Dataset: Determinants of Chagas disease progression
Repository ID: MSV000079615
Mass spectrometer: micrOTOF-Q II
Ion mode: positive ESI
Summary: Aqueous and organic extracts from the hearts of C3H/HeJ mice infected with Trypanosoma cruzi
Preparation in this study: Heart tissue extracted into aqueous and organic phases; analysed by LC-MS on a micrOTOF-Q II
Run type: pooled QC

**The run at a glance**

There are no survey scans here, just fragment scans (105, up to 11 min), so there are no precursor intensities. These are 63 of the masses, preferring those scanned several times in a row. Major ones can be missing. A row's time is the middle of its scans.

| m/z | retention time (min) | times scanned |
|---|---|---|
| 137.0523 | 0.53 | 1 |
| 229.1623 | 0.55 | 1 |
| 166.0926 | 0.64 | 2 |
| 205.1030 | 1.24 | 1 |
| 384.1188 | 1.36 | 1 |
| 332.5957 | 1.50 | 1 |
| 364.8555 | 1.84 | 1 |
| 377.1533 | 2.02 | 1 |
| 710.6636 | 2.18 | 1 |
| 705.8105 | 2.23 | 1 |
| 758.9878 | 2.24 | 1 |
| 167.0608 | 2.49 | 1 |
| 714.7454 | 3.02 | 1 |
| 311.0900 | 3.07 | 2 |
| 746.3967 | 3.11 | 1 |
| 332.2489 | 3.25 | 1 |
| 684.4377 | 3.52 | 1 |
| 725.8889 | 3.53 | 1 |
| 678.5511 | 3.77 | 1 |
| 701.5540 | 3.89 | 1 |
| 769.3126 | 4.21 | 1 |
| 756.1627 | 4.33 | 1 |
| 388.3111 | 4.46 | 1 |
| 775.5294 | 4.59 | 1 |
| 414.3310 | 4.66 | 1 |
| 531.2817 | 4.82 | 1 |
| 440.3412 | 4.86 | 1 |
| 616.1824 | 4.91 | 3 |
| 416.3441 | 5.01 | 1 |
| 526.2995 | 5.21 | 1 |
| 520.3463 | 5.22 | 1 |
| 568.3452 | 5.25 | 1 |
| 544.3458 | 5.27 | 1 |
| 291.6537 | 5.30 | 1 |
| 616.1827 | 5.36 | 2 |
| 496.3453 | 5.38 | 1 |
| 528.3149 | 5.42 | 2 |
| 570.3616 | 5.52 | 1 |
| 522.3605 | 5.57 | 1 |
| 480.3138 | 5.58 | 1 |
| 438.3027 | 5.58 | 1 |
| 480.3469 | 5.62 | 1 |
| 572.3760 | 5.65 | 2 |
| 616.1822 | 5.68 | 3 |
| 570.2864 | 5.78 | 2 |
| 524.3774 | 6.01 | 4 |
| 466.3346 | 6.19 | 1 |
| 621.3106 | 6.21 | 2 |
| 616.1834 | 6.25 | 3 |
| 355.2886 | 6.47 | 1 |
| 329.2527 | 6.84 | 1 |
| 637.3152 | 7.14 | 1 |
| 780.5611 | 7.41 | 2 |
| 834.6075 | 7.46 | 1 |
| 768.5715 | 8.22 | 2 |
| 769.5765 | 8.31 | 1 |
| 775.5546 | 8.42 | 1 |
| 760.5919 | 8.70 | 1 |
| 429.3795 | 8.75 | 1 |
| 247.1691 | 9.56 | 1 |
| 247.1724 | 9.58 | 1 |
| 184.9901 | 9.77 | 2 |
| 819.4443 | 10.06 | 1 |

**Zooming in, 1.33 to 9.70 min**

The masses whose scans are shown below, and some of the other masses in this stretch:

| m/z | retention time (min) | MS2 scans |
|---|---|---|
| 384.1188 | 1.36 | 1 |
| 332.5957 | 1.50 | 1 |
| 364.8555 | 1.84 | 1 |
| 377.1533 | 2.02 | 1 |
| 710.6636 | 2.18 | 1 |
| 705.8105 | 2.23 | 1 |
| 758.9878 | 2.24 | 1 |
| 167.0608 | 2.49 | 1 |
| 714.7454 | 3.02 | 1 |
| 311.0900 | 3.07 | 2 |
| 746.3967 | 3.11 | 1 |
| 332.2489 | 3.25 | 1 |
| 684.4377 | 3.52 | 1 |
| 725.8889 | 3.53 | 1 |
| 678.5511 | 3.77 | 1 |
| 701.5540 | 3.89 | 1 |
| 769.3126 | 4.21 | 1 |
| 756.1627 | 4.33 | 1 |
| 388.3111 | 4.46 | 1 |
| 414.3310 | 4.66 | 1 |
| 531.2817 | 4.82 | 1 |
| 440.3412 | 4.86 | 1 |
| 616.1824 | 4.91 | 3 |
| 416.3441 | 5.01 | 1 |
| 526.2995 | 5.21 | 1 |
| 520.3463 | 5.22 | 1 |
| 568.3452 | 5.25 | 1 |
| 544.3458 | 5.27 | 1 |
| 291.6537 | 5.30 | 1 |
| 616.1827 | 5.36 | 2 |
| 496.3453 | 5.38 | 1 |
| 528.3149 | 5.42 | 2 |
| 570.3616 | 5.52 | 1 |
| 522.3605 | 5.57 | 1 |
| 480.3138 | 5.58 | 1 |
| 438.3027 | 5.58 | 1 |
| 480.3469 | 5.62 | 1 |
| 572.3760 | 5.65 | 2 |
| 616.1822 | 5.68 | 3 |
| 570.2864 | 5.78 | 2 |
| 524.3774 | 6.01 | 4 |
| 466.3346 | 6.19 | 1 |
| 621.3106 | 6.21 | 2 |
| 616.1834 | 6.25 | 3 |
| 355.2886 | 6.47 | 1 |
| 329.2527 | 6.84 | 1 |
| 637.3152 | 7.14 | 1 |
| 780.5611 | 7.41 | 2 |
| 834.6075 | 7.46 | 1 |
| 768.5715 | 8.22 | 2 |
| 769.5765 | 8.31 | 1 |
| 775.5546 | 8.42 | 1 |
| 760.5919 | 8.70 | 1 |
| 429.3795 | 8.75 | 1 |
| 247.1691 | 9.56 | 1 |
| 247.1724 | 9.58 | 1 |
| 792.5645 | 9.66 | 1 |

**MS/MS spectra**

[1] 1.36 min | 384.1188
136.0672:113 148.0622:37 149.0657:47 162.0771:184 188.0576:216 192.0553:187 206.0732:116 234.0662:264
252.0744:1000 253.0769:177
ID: [M+H]+ of S-N6-succinyladenosine (C14H17N5O8); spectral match. O=C(O)CC(Nc1ncnc2c1ncn2C1OC(CO)C(O)C1O)C(=O)O. Class: Purine nucleosides.
Assigned peaks:
m/z 206.0732 C13H8N3+
m/z 252.0744 C9H10N5O4+ (*n1cnc2c(NC(CC(=O)O)C(=O)O)ncnc21)

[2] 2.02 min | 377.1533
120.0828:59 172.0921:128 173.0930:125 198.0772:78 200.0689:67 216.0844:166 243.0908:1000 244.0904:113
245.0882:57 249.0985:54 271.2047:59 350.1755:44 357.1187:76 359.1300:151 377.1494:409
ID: Tentative formulas, best first: C19H25N2O4S+ 0.26.

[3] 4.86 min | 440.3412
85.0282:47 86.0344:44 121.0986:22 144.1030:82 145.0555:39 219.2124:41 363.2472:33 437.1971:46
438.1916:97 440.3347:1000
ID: CAR 18:2;O, C25H45NO5, [M+H]+; acylcarnitine by its class-specific fragments. Only the carbons, unsaturation and extra oxygens of the chain are known.
Assigned peaks:
m/z 85.0282 C4H5O2+
m/z 144.1030 C7H14NO2+
m/z 219.2124 C16H27+
m/z 440.3347 C25H46NO5+ precursor

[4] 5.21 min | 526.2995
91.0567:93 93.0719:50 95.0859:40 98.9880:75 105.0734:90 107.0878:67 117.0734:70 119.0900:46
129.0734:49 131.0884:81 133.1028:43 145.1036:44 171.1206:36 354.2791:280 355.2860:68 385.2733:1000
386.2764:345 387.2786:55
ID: Lipid LPE 22:6 (C27H44NO7P, [M+H]+); chains and positions are not fixed. Confidence 0.96.
Assigned peaks:
m/z 93.0719 C7H9+
m/z 133.1028 C10H13+
m/z 355.2860 C21H39O4+
m/z 385.2733 C25H37O3+

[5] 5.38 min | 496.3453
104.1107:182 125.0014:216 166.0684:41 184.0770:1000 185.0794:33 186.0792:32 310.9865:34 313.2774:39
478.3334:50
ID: Ion formula C24H51NO7P+; adduct and structure open. Confidence 0.99. Class: Glycerophospholipids.
Assigned peaks:
m/z 125.0014 C2H6O4P+
m/z 184.0770 C12H10NO+
m/z 478.3334 C24H49NO6P+ (H2O lost)

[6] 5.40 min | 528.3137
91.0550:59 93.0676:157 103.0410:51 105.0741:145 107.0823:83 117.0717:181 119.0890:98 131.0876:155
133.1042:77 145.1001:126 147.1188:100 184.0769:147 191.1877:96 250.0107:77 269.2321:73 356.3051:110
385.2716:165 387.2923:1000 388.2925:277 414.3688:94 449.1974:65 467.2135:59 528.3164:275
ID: Ion formula C27H47NO7P+; adduct and structure open. Confidence 0.97. Class: Glycerophospholipids.
Assigned peaks:
m/z 91.0550 C7H7+
m/z 103.0410 C4H7O3+
m/z 117.0717 C9H9+
m/z 131.0876 C10H11+
m/z 145.1001 C11H13+
m/z 147.1188 C11H15+
m/z 184.0769 C12H10NO+
m/z 250.0107 C7H9NO7P+
m/z 387.2923 C25H39O3+

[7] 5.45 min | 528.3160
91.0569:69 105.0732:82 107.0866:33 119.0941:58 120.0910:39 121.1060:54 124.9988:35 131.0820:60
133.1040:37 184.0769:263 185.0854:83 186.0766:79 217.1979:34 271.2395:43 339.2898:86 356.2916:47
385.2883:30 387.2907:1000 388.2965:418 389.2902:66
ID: Ion formula C27H47NO7P+; adduct and structure open. Confidence 0.98. Class: Glycerophospholipids.
Assigned peaks:
m/z 184.0769 C12H10NO+
m/z 186.0766 C8H12NO4+
m/z 271.2395 C20H31+
m/z 339.2898 C21H39O3+
m/z 387.2907 C25H39O3+

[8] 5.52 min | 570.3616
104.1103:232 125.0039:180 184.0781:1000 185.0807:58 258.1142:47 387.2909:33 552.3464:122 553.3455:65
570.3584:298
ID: Probably LPC 22:5, C30H52NO7P, as [M+H]+. Confidence 0.89.
Assigned peaks:
m/z 184.0781 C12H10NO+
m/z 258.1142 C15H16NO3+
m/z 552.3464 C30H51NO6P+ (H2O lost)
m/z 570.3584 C30H53NO7P+ precursor

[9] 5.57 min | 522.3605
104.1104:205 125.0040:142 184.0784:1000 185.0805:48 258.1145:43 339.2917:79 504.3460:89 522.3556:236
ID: Ion formula C26H53NO7P+; adduct and structure open. Some main peaks are unassigned, so the spectrum may be mixed.

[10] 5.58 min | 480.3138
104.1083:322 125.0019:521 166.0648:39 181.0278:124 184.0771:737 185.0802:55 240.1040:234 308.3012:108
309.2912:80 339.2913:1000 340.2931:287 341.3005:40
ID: Ion formula C23H47NO7P+; adduct and structure open. Confidence 1.00. Class: Glycerophospholipids.
Assigned peaks:
m/z 104.1083 C5H14NO+
m/z 184.0771 C12H10NO+
m/z 339.2913 C21H39O3+

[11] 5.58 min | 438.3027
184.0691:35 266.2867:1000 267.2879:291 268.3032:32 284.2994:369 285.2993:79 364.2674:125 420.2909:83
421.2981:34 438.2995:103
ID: C21H45NO6P+; most likely C21H44NO6P as [M+H]+. No structure assigned. Confidence 0.97. Class: Glycerophospholipids.
Assigned peaks:
m/z 266.2867 C18H36N+
m/z 420.2909 C21H43NO5P+ (H2O lost)
m/z 438.2995 C21H45NO6P+ precursor

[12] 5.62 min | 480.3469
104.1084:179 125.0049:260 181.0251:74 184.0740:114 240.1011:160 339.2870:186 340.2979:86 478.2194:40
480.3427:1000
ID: Ion formula C24H51NO6P+; adduct and structure open. Confidence 1.00. Class: Glycerophospholipids.
Assigned peaks:
m/z 104.1084 C5H14NO+
m/z 181.0251 C5H10O5P+
m/z 339.2870 C21H39O3+
m/z 480.3427 C24H51NO6P+ precursor

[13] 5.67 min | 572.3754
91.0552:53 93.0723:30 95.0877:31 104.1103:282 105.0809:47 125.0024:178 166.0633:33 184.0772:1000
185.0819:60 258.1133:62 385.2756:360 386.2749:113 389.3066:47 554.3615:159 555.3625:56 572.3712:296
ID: Lipid LPC 22:4 (C30H54NO7P, [M+H]+); chains and positions are not fixed. Confidence 0.95.
Assigned peaks:
m/z 91.0552 C7H7+
m/z 184.0772 C12H10NO+
m/z 389.3066 C25H41O3+
m/z 554.3615 C30H53NO6P+ (H2O lost)
m/z 572.3712 C30H55NO7P+ precursor

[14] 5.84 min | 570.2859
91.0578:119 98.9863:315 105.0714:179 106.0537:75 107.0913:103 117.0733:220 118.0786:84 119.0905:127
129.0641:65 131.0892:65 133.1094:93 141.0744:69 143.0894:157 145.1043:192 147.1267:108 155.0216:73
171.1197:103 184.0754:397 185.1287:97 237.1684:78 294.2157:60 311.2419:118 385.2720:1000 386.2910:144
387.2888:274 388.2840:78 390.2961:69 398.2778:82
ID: Ion formula C28H45NO9P+; adduct and structure open.

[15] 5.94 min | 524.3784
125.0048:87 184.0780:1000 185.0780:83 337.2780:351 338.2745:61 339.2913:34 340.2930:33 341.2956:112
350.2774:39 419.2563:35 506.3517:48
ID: Ion formula C26H55NO7P+; adduct and structure open. Confidence 1.00. Class: Glycerophospholipids.
Assigned peaks:
m/z 184.0780 C12H10NO+

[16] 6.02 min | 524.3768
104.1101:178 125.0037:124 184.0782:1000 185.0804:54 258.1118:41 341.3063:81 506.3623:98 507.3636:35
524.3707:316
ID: Ion formula C26H55NO7P+; adduct and structure open. Confidence 0.93. Class: Glycerophospholipids. This scan alone may not settle the call.
Assigned peaks:
m/z 184.0782 C12H10NO+
m/z 341.3063 C21H41O3+
m/z 506.3623 C26H53NO6P+ (H2O lost)
m/z 524.3707 C26H55NO7P+ precursor

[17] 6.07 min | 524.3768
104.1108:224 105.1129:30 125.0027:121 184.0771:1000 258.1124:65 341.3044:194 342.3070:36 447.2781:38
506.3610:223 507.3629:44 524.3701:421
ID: Ion formula C26H55NO7P+; adduct and structure open. Confidence 1.00. Class: Glycerophospholipids.
Assigned peaks:
m/z 184.0771 C12H10NO+
m/z 341.3044 C21H41O3+
m/z 506.3610 C26H53NO6P+ (H2O lost)
m/z 524.3701 C26H55NO7P+ precursor

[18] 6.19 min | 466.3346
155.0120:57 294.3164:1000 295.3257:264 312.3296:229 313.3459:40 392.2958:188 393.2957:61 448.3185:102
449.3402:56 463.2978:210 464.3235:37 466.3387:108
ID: C23H49NO6P+; most likely C23H48NO6P as [M+H]+. No structure assigned. Confidence 0.96. Class: Glycerophospholipids.
Assigned peaks:
m/z 294.3164 C20H40N+
m/z 312.3296 C20H42NO+
m/z 392.2958 C20H43NO4P+ (C3H6O2 lost)
m/z 448.3185 C23H47NO5P+ (H2O lost)
Chance of each structure for C23H48NO6P [M+H]+:
CCCCCCCCC=CCCCCCCCCNCCOP(=O)(O)OCC(O)CO (in silico): 0.09
other: 0.91

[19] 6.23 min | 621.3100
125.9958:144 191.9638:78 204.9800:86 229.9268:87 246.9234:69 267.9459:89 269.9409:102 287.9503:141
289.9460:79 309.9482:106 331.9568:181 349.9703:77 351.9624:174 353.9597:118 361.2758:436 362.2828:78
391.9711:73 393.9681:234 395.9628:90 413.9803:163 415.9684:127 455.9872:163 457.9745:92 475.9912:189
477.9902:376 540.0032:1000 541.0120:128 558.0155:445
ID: Ion formula C29H50O12P+; adduct and structure open. This scan alone may not settle the call. Some main peaks are unassigned, so the spectrum may be mixed.

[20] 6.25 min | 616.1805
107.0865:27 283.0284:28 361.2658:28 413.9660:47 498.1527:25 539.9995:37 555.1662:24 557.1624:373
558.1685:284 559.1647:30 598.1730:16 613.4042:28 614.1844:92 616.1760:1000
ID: Tentative formulas, best first: C26H35NO14P+ 0.23. By mass alone: 107.0865 C8H11+.

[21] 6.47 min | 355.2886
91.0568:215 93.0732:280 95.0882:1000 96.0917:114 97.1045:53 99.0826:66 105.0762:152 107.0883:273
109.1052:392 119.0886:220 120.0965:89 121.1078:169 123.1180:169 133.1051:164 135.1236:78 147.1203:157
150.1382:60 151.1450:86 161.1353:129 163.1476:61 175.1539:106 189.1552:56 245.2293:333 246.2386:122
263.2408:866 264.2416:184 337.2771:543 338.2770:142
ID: Ion formula probably C21H39O4+. This spectrum alone may not be enough to confirm it. Some main peaks are unassigned, so the spectrum may be mixed.

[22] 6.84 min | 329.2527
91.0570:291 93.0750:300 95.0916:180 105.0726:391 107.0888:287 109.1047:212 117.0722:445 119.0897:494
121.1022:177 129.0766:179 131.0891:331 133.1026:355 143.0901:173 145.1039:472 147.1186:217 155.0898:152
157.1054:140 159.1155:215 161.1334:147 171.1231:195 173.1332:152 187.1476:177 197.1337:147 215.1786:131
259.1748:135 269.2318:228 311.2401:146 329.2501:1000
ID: Ion formula probably C22H33O2+. This scan alone may not settle the call. Some main peaks are unassigned, so the spectrum may be mixed.

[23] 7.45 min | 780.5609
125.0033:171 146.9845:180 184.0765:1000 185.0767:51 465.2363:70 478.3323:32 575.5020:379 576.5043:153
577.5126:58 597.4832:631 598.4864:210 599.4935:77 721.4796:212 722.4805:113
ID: Ion formula probably C42H80NNaO8P+. Confidence 0.62. Class: Glycerophospholipids.
Assigned peaks:
m/z 146.9845 C4H4O4P+
m/z 184.0765 C12H10NO+
m/z 185.0767 C7H14NaO4+
m/z 465.2363 C23H39NaO6P+
m/z 721.4796 C39H71NaO8P+ (C3H9N lost)
m/z 722.4805 C38H70NNaO8P+ (C4H10 lost)

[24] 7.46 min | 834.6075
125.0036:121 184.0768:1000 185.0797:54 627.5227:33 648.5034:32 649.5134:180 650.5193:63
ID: C48H85NO8P+; most likely C48H84NO8P as [M+H]+. No structure assigned. Confidence 0.98. Class: Glycerophospholipids.
Assigned peaks:
m/z 184.0768 C12H10NO+

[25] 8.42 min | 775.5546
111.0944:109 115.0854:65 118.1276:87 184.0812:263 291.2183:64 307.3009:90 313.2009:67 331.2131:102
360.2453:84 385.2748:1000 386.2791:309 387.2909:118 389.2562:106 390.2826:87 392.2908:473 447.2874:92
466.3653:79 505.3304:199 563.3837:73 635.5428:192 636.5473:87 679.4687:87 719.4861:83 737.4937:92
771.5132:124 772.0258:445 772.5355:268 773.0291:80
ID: By mass alone: 115.0854 C5H11N2O+.

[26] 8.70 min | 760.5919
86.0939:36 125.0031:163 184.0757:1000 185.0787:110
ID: Fragments are those of a phosphatidylcholine. Mass fits PC 34:1, C42H82NO8P, as [M+H]+. Only the total of carbons and double bonds is known.

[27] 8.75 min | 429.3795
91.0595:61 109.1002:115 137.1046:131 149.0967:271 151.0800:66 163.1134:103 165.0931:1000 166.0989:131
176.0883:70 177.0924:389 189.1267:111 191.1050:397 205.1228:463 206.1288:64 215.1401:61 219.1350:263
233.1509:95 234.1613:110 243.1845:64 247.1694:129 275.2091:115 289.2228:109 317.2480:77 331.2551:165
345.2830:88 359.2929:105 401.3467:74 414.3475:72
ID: Tentative formulas, best first: C29H49O2+ 0.13.

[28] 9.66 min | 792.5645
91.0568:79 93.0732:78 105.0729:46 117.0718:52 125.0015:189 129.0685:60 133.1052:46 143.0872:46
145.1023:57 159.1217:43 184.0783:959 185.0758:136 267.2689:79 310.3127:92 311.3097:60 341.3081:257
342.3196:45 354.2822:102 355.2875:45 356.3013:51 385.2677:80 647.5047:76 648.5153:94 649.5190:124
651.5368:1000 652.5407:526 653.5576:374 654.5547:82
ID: Ion formula C45H79NO8P+; adduct and structure open. Confidence 1.00. Class: Glycerophospholipids.
Assigned peaks:
m/z 117.0718 C9H9+
m/z 125.0015 C2H6O4P+
m/z 129.0685 C10H9+
m/z 143.0872 C11H11+
m/z 145.1023 C11H13+
m/z 267.2689 C18H35O+
m/z 310.3127 C20H40NO+
m/z 342.3196 C24H40N+
m/z 354.2822 C24H36NO+
m/z 651.5368 C43H71O4+
m/z 652.5407 C39H75NO4P+

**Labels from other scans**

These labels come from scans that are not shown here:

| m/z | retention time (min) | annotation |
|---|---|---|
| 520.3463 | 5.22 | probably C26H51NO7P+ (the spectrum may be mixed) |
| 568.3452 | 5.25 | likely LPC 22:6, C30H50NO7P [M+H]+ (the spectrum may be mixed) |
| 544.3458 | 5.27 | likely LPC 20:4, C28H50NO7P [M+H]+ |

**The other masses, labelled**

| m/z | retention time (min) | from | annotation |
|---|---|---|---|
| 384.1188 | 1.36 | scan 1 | putatively S-N6-succinyladenosine, C14H17N5O8 [M+H]+ |
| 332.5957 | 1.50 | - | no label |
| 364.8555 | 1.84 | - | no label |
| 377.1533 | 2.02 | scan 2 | no label |
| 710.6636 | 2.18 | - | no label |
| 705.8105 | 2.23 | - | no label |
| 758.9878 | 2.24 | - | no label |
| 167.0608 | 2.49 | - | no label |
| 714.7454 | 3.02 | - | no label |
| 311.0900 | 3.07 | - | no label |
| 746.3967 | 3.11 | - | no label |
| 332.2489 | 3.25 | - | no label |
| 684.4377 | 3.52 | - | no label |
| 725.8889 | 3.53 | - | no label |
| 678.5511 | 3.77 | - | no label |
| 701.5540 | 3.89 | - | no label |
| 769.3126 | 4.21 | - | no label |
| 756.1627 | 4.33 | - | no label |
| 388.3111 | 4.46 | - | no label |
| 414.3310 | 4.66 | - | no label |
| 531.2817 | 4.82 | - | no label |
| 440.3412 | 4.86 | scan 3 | CAR 18:2;O, C25H45NO5 [M+H]+ |
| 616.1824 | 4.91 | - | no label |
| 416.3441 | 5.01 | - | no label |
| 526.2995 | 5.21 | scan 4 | LPE 22:6, C27H44NO7P [M+H]+ |
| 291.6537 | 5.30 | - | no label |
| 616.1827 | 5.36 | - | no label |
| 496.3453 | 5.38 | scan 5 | C24H51NO7P+ |
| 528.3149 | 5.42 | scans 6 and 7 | C27H47NO7P+ |
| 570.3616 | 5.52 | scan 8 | likely LPC 22:5, C30H52NO7P [M+H]+ |
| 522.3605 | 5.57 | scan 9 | probably C26H53NO7P+ (the spectrum may be mixed) |
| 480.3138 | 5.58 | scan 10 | C23H47NO7P+ |
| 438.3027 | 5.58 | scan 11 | probably C21H44NO6P [M+H]+ |
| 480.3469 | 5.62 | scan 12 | C24H51NO6P+ |
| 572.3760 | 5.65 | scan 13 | LPC 22:4, C30H54NO7P [M+H]+ |
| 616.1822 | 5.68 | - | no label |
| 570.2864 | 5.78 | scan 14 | probably C28H45NO9P+ |
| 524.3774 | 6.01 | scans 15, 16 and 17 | C26H55NO7P+ |
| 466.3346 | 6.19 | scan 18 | probably C23H48NO6P [M+H]+ |
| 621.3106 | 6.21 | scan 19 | probably C29H50O12P+ (the spectrum may be mixed) |
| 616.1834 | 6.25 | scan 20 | no label |
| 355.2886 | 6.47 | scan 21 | tentatively C21H39O4+ (the spectrum may be mixed) |
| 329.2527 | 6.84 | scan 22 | tentatively C22H33O2+ (the spectrum may be mixed) |
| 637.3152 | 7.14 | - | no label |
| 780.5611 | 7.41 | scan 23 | tentatively C42H80NNaO8P+ |
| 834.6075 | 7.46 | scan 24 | probably C48H84NO8P [M+H]+ |
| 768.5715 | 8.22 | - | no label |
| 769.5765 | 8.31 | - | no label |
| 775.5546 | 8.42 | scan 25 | no label |
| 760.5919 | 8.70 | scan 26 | PC 34:1, C42H82NO8P [M+H]+ |
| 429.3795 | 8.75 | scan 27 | no label |
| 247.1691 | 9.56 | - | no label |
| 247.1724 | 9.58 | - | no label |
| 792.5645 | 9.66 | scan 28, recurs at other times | C45H79NO8P+ (perhaps background, or a peak's tail) |